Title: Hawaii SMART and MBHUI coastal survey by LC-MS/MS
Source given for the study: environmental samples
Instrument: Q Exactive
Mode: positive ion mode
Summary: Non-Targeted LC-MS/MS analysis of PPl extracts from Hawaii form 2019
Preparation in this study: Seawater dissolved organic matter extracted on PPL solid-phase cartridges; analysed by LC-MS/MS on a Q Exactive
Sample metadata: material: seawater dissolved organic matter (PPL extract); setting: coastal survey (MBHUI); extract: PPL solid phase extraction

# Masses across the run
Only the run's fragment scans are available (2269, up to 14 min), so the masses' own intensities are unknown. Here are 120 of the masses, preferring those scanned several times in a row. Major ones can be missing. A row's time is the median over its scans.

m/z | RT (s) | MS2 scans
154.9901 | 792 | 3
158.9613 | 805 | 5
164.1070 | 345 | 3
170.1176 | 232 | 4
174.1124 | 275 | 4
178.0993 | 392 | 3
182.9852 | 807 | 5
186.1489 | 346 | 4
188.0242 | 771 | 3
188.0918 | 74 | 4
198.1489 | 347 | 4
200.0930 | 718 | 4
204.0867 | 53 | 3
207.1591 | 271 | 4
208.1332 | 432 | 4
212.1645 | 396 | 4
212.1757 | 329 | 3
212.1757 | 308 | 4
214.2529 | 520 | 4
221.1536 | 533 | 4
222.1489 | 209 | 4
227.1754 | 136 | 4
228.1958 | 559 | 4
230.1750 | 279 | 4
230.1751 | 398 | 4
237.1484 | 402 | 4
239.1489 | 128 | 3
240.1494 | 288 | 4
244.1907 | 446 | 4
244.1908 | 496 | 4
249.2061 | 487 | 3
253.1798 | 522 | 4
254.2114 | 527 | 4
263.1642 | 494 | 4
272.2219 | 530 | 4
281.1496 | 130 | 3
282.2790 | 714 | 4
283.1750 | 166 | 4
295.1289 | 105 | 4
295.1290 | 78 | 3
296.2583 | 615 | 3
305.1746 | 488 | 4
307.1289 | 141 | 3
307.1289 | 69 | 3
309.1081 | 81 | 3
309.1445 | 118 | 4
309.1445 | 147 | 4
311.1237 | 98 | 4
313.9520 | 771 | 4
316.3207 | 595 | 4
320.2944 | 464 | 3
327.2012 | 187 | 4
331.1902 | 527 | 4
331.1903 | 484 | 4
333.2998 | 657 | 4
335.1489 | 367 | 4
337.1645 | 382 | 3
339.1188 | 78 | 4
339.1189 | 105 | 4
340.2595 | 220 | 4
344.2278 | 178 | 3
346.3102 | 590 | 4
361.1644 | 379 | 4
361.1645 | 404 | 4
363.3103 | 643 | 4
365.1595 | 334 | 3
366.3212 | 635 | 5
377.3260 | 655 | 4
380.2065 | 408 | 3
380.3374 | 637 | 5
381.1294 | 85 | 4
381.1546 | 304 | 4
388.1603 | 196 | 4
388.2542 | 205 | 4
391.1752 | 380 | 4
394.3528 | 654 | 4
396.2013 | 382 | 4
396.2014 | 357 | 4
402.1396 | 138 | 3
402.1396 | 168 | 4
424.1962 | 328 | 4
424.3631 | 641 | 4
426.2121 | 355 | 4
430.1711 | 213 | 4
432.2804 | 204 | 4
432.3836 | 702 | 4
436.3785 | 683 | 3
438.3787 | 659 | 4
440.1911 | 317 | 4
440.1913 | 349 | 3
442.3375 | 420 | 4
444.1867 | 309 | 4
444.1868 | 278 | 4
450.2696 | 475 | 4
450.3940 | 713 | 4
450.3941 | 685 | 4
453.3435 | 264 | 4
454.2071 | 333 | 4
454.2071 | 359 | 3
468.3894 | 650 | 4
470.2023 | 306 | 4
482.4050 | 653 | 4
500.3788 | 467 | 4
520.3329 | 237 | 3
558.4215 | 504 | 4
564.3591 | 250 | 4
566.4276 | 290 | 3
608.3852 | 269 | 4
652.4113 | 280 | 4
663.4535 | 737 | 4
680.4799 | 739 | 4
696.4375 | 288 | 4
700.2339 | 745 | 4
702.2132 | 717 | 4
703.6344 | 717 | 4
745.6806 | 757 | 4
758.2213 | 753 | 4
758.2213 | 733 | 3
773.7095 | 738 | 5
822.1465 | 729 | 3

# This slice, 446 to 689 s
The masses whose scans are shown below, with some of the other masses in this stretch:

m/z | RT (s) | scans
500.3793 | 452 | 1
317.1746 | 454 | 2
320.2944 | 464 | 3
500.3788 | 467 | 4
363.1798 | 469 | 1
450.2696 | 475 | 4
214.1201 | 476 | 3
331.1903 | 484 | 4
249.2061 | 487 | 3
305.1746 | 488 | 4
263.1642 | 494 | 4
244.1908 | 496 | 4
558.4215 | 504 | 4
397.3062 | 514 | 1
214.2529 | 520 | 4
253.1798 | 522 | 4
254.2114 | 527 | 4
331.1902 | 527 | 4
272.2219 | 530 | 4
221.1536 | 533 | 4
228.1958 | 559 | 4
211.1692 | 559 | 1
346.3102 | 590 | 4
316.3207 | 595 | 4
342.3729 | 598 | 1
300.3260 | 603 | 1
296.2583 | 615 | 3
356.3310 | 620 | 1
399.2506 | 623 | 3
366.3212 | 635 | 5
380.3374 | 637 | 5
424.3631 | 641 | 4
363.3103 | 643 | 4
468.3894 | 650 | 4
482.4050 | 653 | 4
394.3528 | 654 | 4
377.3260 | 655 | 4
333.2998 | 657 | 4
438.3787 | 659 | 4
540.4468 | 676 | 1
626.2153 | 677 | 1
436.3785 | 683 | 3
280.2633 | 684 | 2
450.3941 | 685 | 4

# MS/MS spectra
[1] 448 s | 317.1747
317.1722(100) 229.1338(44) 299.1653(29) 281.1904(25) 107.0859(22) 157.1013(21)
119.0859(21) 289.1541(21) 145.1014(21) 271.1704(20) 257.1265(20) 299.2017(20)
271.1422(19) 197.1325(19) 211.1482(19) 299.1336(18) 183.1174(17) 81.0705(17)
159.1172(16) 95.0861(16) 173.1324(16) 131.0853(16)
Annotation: Losses from the precursor: H2O to 299.1653, CH2O2 to 271.1704. Fragments with one fitting formula: 159.1172 C12H15+, 157.1013 C12H13+, 145.1014 C11H13+, 119.0859 C9H11+, 107.0859 C8H11+, 95.0861 C7H11+, 81.0705 C6H9+. No confident formula. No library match.

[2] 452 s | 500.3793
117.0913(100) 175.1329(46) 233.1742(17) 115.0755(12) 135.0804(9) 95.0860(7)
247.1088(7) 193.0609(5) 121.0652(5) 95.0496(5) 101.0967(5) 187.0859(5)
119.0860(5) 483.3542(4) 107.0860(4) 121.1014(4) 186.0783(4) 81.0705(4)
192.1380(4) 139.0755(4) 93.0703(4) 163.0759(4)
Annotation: [M+NH4]+ of C24H50O9; probably PPG (8), CC(O)COC(C)COC(C)COC(C)COC(C)COC(C)COC(C)COC(C)CO or a near isomer. (p = 0.79). Likely class: Organooxygen compounds.
Ranked candidates for C24H50O9 [M+NH4]+:
- PPG (8), CC(O)COC(C)COC(C)COC(C)COC(C)COC(C)COC(C)COC(C)CO, p=21%
- other, p=79%
Annotated peaks:
- m/z 95.0496 C6H7O+
- m/z 95.0860 C7H11+
- m/z 101.0967 C6H13O+
- m/z 107.0860 C8H11+
- m/z 115.0755 C6H11O2+
- m/z 117.0913 C6H13O2+
- m/z 119.0860 C9H11+
- m/z 121.0652 C8H9O+
- m/z 121.1014 C9H13+
- m/z 135.0804 C9H11O+
- m/z 175.1329 C9H19O3+
- m/z 483.3542 C24H51O9+ (loss of NH3)

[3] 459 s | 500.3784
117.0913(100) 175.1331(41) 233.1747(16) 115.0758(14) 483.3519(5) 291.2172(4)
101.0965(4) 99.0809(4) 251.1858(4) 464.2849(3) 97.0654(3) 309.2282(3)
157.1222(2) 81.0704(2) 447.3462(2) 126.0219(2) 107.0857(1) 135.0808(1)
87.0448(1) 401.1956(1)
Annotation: [M+NH4]+ of C24H50O9, probably PPG (8), CC(O)COC(C)COC(C)COC(C)COC(C)COC(C)COC(C)COC(C)CO. (p = 0.77). Likely class: Organooxygen compounds.
Ranked candidates for C24H50O9 [M+NH4]+:
- PPG (8), CC(O)COC(C)COC(C)COC(C)COC(C)COC(C)COC(C)COC(C)CO, p=77%
- OCCCOCCCOCCCOCCCOCCCOCCCOCCCOCCCO, p=5%
- CC(O)COC(C)COC(C)COC(C)COCC(C)OCC(C)OCC(C)OCC(C)O, p=4%
- other, p=14%
Annotated peaks:
- m/z 99.0809 C6H11O+
- m/z 101.0965 C6H13O+
- m/z 115.0758 C6H11O2+
- m/z 117.0913 C6H13O2+
- m/z 175.1331 C9H19O3+
- m/z 233.1747 C12H25O4+

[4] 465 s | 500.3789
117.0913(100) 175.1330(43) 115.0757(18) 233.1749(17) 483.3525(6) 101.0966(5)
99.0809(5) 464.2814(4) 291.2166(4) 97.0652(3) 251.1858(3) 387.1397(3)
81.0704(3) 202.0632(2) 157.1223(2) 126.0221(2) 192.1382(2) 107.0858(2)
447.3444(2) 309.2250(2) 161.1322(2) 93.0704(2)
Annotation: [M+NH4]+ of C24H50O9, probably PPG (8), CC(O)COC(C)COC(C)COC(C)COC(C)COC(C)COC(C)COC(C)CO. (p = 0.76). Likely class: Organooxygen compounds.
Ranked candidates for C24H50O9 [M+NH4]+:
- PPG (8), CC(O)COC(C)COC(C)COC(C)COC(C)COC(C)COC(C)COC(C)CO, p=76%
- OCCCOCCCOCCCOCCCOCCCOCCCOCCCOCCCO, p=5%
- CC(O)COC(C)COC(C)COC(C)COCC(C)OCC(C)OCC(C)OCC(C)O, p=4%
- other, p=15%
Annotated peaks:
- m/z 99.0809 C6H11O+
- m/z 101.0966 C6H13O+
- m/z 115.0757 C6H11O2+
- m/z 117.0913 C6H13O2+
- m/z 175.1330 C9H19O3+
- m/z 233.1749 C12H25O4+

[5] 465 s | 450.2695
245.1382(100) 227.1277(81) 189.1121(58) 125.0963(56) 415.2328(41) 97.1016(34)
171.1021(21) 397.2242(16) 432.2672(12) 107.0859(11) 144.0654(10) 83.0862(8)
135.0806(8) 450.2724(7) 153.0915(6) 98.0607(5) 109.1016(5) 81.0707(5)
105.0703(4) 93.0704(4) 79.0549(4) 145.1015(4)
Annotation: Ion formula probably C21H40NO9+.
Annotated peaks:
- m/z 81.0707 C6H9+
- m/z 83.0862 C6H11+
- m/z 97.1016 C7H13+
- m/z 105.0703 C8H9+
- m/z 107.0859 C8H11+
- m/z 109.1016 C8H13+
- m/z 125.0963 C8H13O+
- m/z 135.0806 C9H11O+
- m/z 153.0915 C9H13O2+
- m/z 171.1021 C9H15O3+
- m/z 189.1121 C9H17O4+
- m/z 227.1277 C12H19O4+
- m/z 245.1382 C12H21O5+
- m/z 397.2242 C21H33O7+ (loss of 2 H2O + NH3)
- m/z 415.2328 C21H35O8+ (loss of H2O + NH3)
- m/z 450.2724 C21H40NO9+ (precursor)

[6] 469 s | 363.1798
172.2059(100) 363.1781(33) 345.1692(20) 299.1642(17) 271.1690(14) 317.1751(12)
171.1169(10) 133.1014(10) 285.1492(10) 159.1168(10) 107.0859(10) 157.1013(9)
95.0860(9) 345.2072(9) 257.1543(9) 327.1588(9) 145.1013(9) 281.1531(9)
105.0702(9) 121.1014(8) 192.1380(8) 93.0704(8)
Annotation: Likely formula C20H26O6 ([M+H]+, ion C20H27O6+).

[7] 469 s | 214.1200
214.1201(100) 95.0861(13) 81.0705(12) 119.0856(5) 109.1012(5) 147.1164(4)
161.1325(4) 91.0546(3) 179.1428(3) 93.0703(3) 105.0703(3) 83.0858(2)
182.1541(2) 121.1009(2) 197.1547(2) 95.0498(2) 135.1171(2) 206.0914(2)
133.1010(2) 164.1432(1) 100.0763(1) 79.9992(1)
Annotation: Ion formula probably C12H17NNaO+. (p = 0.59).
Annotated peaks:
- m/z 81.0705 C6H9+ (loss of C6H8NNaO)
- m/z 83.0858 C6H11+ (loss of C6H6NNaO)
- m/z 91.0546 C7H7+ (loss of C5H10NNaO)
- m/z 93.0703 C7H9+ (loss of C5H8NNaO)
- m/z 95.0498 C6H7O+ (loss of C6H10NNa)
- m/z 95.0861 C7H11+ (loss of C5H6NNaO)
- m/z 100.0763 C5H10NO+ (loss of C7H7Na)
- m/z 105.0703 C8H9+ (loss of C4H8NNaO)
- m/z 109.1012 C8H13+ (loss of C4H4NNaO)
- m/z 119.0856 C9H11+ (loss of C3H6NNaO)
- m/z 121.1009 C9H13+ (loss of C3H4NNaO)
- m/z 133.1010 C10H13+ (loss of C2H4NNaO)
- m/z 135.1171 C10H15+ (loss of C2H2NNaO)
- m/z 147.1164 C11H15+ (loss of CH2NNaO)
- m/z 161.1325 C12H17+ (loss of NNaO)
- m/z 214.1201 C12H17NNaO+ (precursor)

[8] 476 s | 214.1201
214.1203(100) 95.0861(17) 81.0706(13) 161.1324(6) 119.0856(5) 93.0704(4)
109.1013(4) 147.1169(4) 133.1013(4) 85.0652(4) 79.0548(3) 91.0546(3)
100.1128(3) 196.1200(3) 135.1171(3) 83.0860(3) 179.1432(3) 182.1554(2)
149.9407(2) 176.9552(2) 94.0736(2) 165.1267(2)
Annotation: Ion formula probably C12H17NNaO+. (p = 0.59).
Annotated peaks:
- m/z 79.0548 C6H7+ (loss of C6H10NNaO)
- m/z 81.0706 C6H9+ (loss of C6H8NNaO)
- m/z 83.0860 C6H11+ (loss of C6H6NNaO)
- m/z 85.0652 C5H9O+ (loss of C7H8NNa)
- m/z 91.0546 C7H7+ (loss of C5H10NNaO)
- m/z 93.0704 C7H9+ (loss of C5H8NNaO)
- m/z 95.0861 C7H11+ (loss of C5H6NNaO)
- m/z 100.1128 C6H14N+ (loss of C6H3NaO)
- m/z 109.1013 C8H13+ (loss of C4H4NNaO)
- m/z 119.0856 C9H11+ (loss of C3H6NNaO)
- m/z 133.1013 C10H13+ (loss of C2H4NNaO)
- m/z 135.1171 C10H15+ (loss of C2H2NNaO)
- m/z 147.1169 C11H15+ (loss of CH2NNaO)
- m/z 161.1324 C12H17+ (loss of NNaO)
- m/z 214.1203 C12H17NNaO+ (precursor)

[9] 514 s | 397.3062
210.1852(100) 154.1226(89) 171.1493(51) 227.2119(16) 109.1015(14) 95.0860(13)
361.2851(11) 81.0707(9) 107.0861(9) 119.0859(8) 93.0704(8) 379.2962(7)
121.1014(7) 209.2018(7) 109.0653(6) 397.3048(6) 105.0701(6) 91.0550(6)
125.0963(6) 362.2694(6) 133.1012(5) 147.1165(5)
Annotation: Composition C22H41N2O4+; not identified further. This scan alone may not settle the call. (p = 0.91).
Annotated peaks:
- m/z 81.0707 C6H9+
- m/z 91.0550 C7H7+
- m/z 93.0704 C7H9+
- m/z 95.0860 C7H11+
- m/z 105.0701 C8H9+
- m/z 107.0861 C8H11+
- m/z 109.0653 C7H9O+
- m/z 109.1015 C8H13+
- m/z 119.0859 C9H11+
- m/z 121.1014 C9H13+
- m/z 125.0963 C8H13O+
- m/z 133.1012 C10H13+
- m/z 147.1165 C11H15+
- m/z 154.1226 C9H16NO+
- m/z 171.1493 C9H19N2O+
- m/z 209.2018 C13H25N2+ (loss of C9H16O4)
- m/z 210.1852 C13H24NO+ (loss of C9H17NO3)
- m/z 227.2119 C13H27N2O+ (loss of C9H14O3)
- m/z 361.2851 C22H37N2O2+ (loss of 2 H2O)
- m/z 362.2694 C22H36NO3+ (loss of H2O + NH3)
- m/z 379.2962 C22H39N2O3+ (loss of H2O)
- m/z 397.3048 C22H41N2O4+ (precursor)

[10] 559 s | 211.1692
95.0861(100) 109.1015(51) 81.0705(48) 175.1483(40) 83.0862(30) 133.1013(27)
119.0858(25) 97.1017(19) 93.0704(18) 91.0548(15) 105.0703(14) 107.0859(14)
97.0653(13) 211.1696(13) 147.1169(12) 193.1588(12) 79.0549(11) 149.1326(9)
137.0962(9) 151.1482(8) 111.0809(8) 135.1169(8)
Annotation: Likely the lipid FA 13:1;O (C13H24O3, [M+H-H2O]+). (p = 0.72).
Annotated peaks:
- m/z 79.0549 C6H7+ (loss of C7H16O2)
- m/z 81.0705 C6H9+ (loss of C7H14O2)
- m/z 83.0862 C6H11+ (loss of C7H12O2)
- m/z 91.0548 C7H7+
- m/z 93.0704 C7H9+ (loss of C6H14O2)
- m/z 95.0861 C7H11+ (loss of C6H12O2)
- m/z 97.0653 C6H9O+ (loss of C7H14O)
- m/z 97.1017 C7H13+ (loss of C6H10O2)
- m/z 105.0703 C8H9+
- m/z 107.0859 C8H11+ (loss of C5H12O2)
- m/z 109.1015 C8H13+ (loss of C5H10O2)
- m/z 111.0809 C7H11O+ (loss of C6H12O)
- m/z 133.1013 C10H13+
- m/z 135.1169 C10H15+ (loss of C3H8O2)
- m/z 137.0962 C9H13O+ (loss of C4H10O)
- m/z 147.1169 C11H15+
- m/z 149.1326 C11H17+ (loss of C2H6O2)
- m/z 151.1482 C11H19+ (loss of C2H4O2)
- m/z 175.1483 C13H19+ (loss of 2 H2O)
- m/z 193.1588 C13H21O+ (loss of H2O)
- m/z 211.1696 C13H23O2+ (precursor)

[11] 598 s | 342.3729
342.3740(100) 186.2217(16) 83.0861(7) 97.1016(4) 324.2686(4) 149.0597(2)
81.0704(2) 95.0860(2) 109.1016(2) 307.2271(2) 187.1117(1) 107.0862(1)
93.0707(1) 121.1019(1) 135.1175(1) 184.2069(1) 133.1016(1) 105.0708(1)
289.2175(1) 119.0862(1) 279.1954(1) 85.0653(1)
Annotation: Ion formula probably C22H48NO+. (p = 0.84).
Annotated peaks:
- m/z 81.0704 C6H9+
- m/z 83.0861 C6H11+
- m/z 85.0653 C5H9O+
- m/z 95.0860 C7H11+
- m/z 97.1016 C7H13+
- m/z 109.1016 C8H13+
- m/z 184.2069 C12H26N+ (loss of C10H22O)
- m/z 186.2217 C12H28N+ (loss of C10H20O)
- m/z 342.3740 C22H48NO+ (precursor)

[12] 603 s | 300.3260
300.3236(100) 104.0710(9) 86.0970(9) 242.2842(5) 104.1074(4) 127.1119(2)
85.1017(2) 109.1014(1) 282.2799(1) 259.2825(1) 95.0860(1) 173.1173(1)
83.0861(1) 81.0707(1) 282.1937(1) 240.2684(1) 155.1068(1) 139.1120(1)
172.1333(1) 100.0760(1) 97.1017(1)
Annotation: Fragments with one fitting formula: 104.1074 C5H14NO+, 100.0760 C5H10NO+, 97.1017 C7H13+, 95.0860 C7H11+, 86.0970 C5H12N+, 85.1017 C6H13+, 83.0861 C6H11+. Often a marker: 104.1074 (choline), 86.0970 (leucine or isoleucine immonium); isomers are possible. No confident formula. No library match.

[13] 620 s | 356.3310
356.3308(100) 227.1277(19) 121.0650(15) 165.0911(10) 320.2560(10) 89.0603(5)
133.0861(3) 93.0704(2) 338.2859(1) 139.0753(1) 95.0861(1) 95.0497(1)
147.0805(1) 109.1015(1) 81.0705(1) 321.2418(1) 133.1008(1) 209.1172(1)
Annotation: Ion formula probably C25H42N+. This ion alone may not settle the call.

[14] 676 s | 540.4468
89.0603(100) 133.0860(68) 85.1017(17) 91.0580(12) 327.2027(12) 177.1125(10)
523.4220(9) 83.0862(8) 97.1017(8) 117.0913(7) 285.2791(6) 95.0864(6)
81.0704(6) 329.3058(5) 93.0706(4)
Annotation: [M+NH4]+ of C28H58O8; a weak lead is CCCCCCCCCCCCCCOCCOCCOCCOCCOCCOCCOCCO or something close to it. (p = 0.51). Likely class: Organooxygen compounds.
Annotated peaks:
- m/z 81.0704 C6H9+
- m/z 83.0862 C6H11+
- m/z 85.1017 C6H13+
- m/z 93.0706 C7H9+
- m/z 95.0864 C7H11+
- m/z 97.1017 C7H13+
- m/z 117.0913 C6H13O2+
- m/z 285.2791 C18H37O2+
- m/z 327.2027 C14H31O8+
- m/z 523.4220 C28H59O8+ (loss of NH3)

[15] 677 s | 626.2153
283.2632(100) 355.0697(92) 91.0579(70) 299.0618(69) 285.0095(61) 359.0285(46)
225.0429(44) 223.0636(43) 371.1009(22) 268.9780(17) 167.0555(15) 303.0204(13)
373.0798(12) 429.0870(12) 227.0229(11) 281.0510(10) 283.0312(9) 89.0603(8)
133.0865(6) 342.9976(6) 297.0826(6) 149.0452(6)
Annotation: Reads as siloxane background ion. (p = 0.95)

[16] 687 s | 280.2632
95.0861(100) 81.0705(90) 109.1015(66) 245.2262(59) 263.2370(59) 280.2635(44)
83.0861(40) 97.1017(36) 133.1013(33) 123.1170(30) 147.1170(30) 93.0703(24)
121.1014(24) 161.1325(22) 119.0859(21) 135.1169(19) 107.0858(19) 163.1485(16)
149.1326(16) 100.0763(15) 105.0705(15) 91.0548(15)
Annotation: Likely the lipid FA 18:2 amide (C18H33NO, [M+H]+). (p = 0.79).
Annotated peaks:
- m/z 81.0705 C6H9+ (loss of C12H25NO)
- m/z 83.0861 C6H11+ (loss of C12H23NO)
- m/z 91.0548 C7H7+
- m/z 93.0703 C7H9+ (loss of C11H25NO)
- m/z 95.0861 C7H11+ (loss of C11H23NO)
- m/z 97.1017 C7H13+ (loss of C11H21NO)
- m/z 100.0763 C5H10NO+ (loss of C13H24)
- m/z 105.0705 C8H9+
- m/z 107.0858 C8H11+ (loss of C10H23NO)
- m/z 109.1015 C8H13+ (loss of C10H21NO)
- m/z 119.0859 C9H11+
- m/z 121.1014 C9H13+ (loss of C9H21NO)
- m/z 123.1170 C9H15+ (loss of C9H19NO)
- m/z 133.1013 C10H13+
- m/z 135.1169 C10H15+ (loss of C8H19NO)
- m/z 147.1170 C11H15+
- m/z 149.1326 C11H17+ (loss of C7H17NO)
- m/z 163.1485 C12H19+ (loss of C6H15NO)
- m/z 245.2262 C18H29+ (loss of H2O + NH3)
- m/z 263.2370 C18H31O+ (loss of NH3)
- m/z 280.2635 C18H34NO+ (precursor)

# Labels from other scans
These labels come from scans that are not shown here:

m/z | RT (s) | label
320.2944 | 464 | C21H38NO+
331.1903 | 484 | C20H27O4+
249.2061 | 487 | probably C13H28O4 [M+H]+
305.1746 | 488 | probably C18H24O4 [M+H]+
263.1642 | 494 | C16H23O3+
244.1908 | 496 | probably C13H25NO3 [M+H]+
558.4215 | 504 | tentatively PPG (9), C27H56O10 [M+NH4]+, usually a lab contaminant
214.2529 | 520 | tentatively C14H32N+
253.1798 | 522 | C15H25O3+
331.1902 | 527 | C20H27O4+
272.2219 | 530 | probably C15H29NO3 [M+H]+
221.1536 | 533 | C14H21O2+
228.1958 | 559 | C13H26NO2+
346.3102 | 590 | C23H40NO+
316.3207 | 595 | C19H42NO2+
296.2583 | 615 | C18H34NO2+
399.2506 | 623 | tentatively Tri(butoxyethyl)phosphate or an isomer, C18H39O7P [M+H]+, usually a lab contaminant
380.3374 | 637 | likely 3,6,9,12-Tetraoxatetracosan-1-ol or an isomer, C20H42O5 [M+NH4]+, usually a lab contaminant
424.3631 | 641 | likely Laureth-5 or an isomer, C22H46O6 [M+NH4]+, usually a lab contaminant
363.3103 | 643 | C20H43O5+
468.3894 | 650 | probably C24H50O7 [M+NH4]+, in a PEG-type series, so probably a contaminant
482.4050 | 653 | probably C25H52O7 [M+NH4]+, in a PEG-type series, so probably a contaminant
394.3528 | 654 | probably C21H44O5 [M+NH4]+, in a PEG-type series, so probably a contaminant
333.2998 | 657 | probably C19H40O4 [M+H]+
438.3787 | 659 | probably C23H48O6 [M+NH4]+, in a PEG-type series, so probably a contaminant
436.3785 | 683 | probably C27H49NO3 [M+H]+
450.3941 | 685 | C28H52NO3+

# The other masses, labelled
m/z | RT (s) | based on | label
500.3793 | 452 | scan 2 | likely PPG (8) or an isomer, C24H50O9 [M+NH4]+, usually a lab contaminant
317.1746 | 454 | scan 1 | unassigned
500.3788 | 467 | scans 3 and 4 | likely PPG (8), C24H50O9 [M+NH4]+, usually a lab contaminant
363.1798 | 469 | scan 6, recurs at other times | probably C20H26O6 [M+H]+ (perhaps background, or a peak's tail)
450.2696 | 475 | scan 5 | tentatively C21H40NO9+
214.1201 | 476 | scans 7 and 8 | tentatively C12H17NNaO+
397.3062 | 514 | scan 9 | probably C22H41N2O4+
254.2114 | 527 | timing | probably [M+H-H2O]+ of the molecule that gives 272.2219 (C15H29NO3)
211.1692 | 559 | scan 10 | likely FA 13:1;O, C13H24O3 [M+H-H2O]+
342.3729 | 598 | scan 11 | tentatively C22H48NO+
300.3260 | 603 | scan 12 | unassigned
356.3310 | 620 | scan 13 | tentatively C25H42N+
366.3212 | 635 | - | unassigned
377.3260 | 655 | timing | probably [M+H]+ of the molecule that gives 394.3528 (C21H44O5), in a PEG-type series, so probably a contaminant
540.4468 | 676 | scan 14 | tentatively CCCCCCCCCCCCCCOCCOCCOCCOCCOCCOCCOCCO or an isomer, C28H58O8 [M+NH4]+, usually a lab contaminant
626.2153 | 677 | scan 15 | probably a siloxane background ion
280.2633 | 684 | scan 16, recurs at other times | likely FA 18:2 amide, C18H33NO [M+H]+ (perhaps background, or a peak's tail)

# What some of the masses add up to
- At 530 s, 2 masses probably come from one molecule, C15H29NO3: 272.2219 [M+H]+ and 254.2114 [M+H-H2O]+.
- At 654 s, 2 masses probably come from one molecule, C21H44O5, in a PEG-type series, so probably a contaminant: 394.3528 [M+NH4]+ and 377.3260 [M+H]+.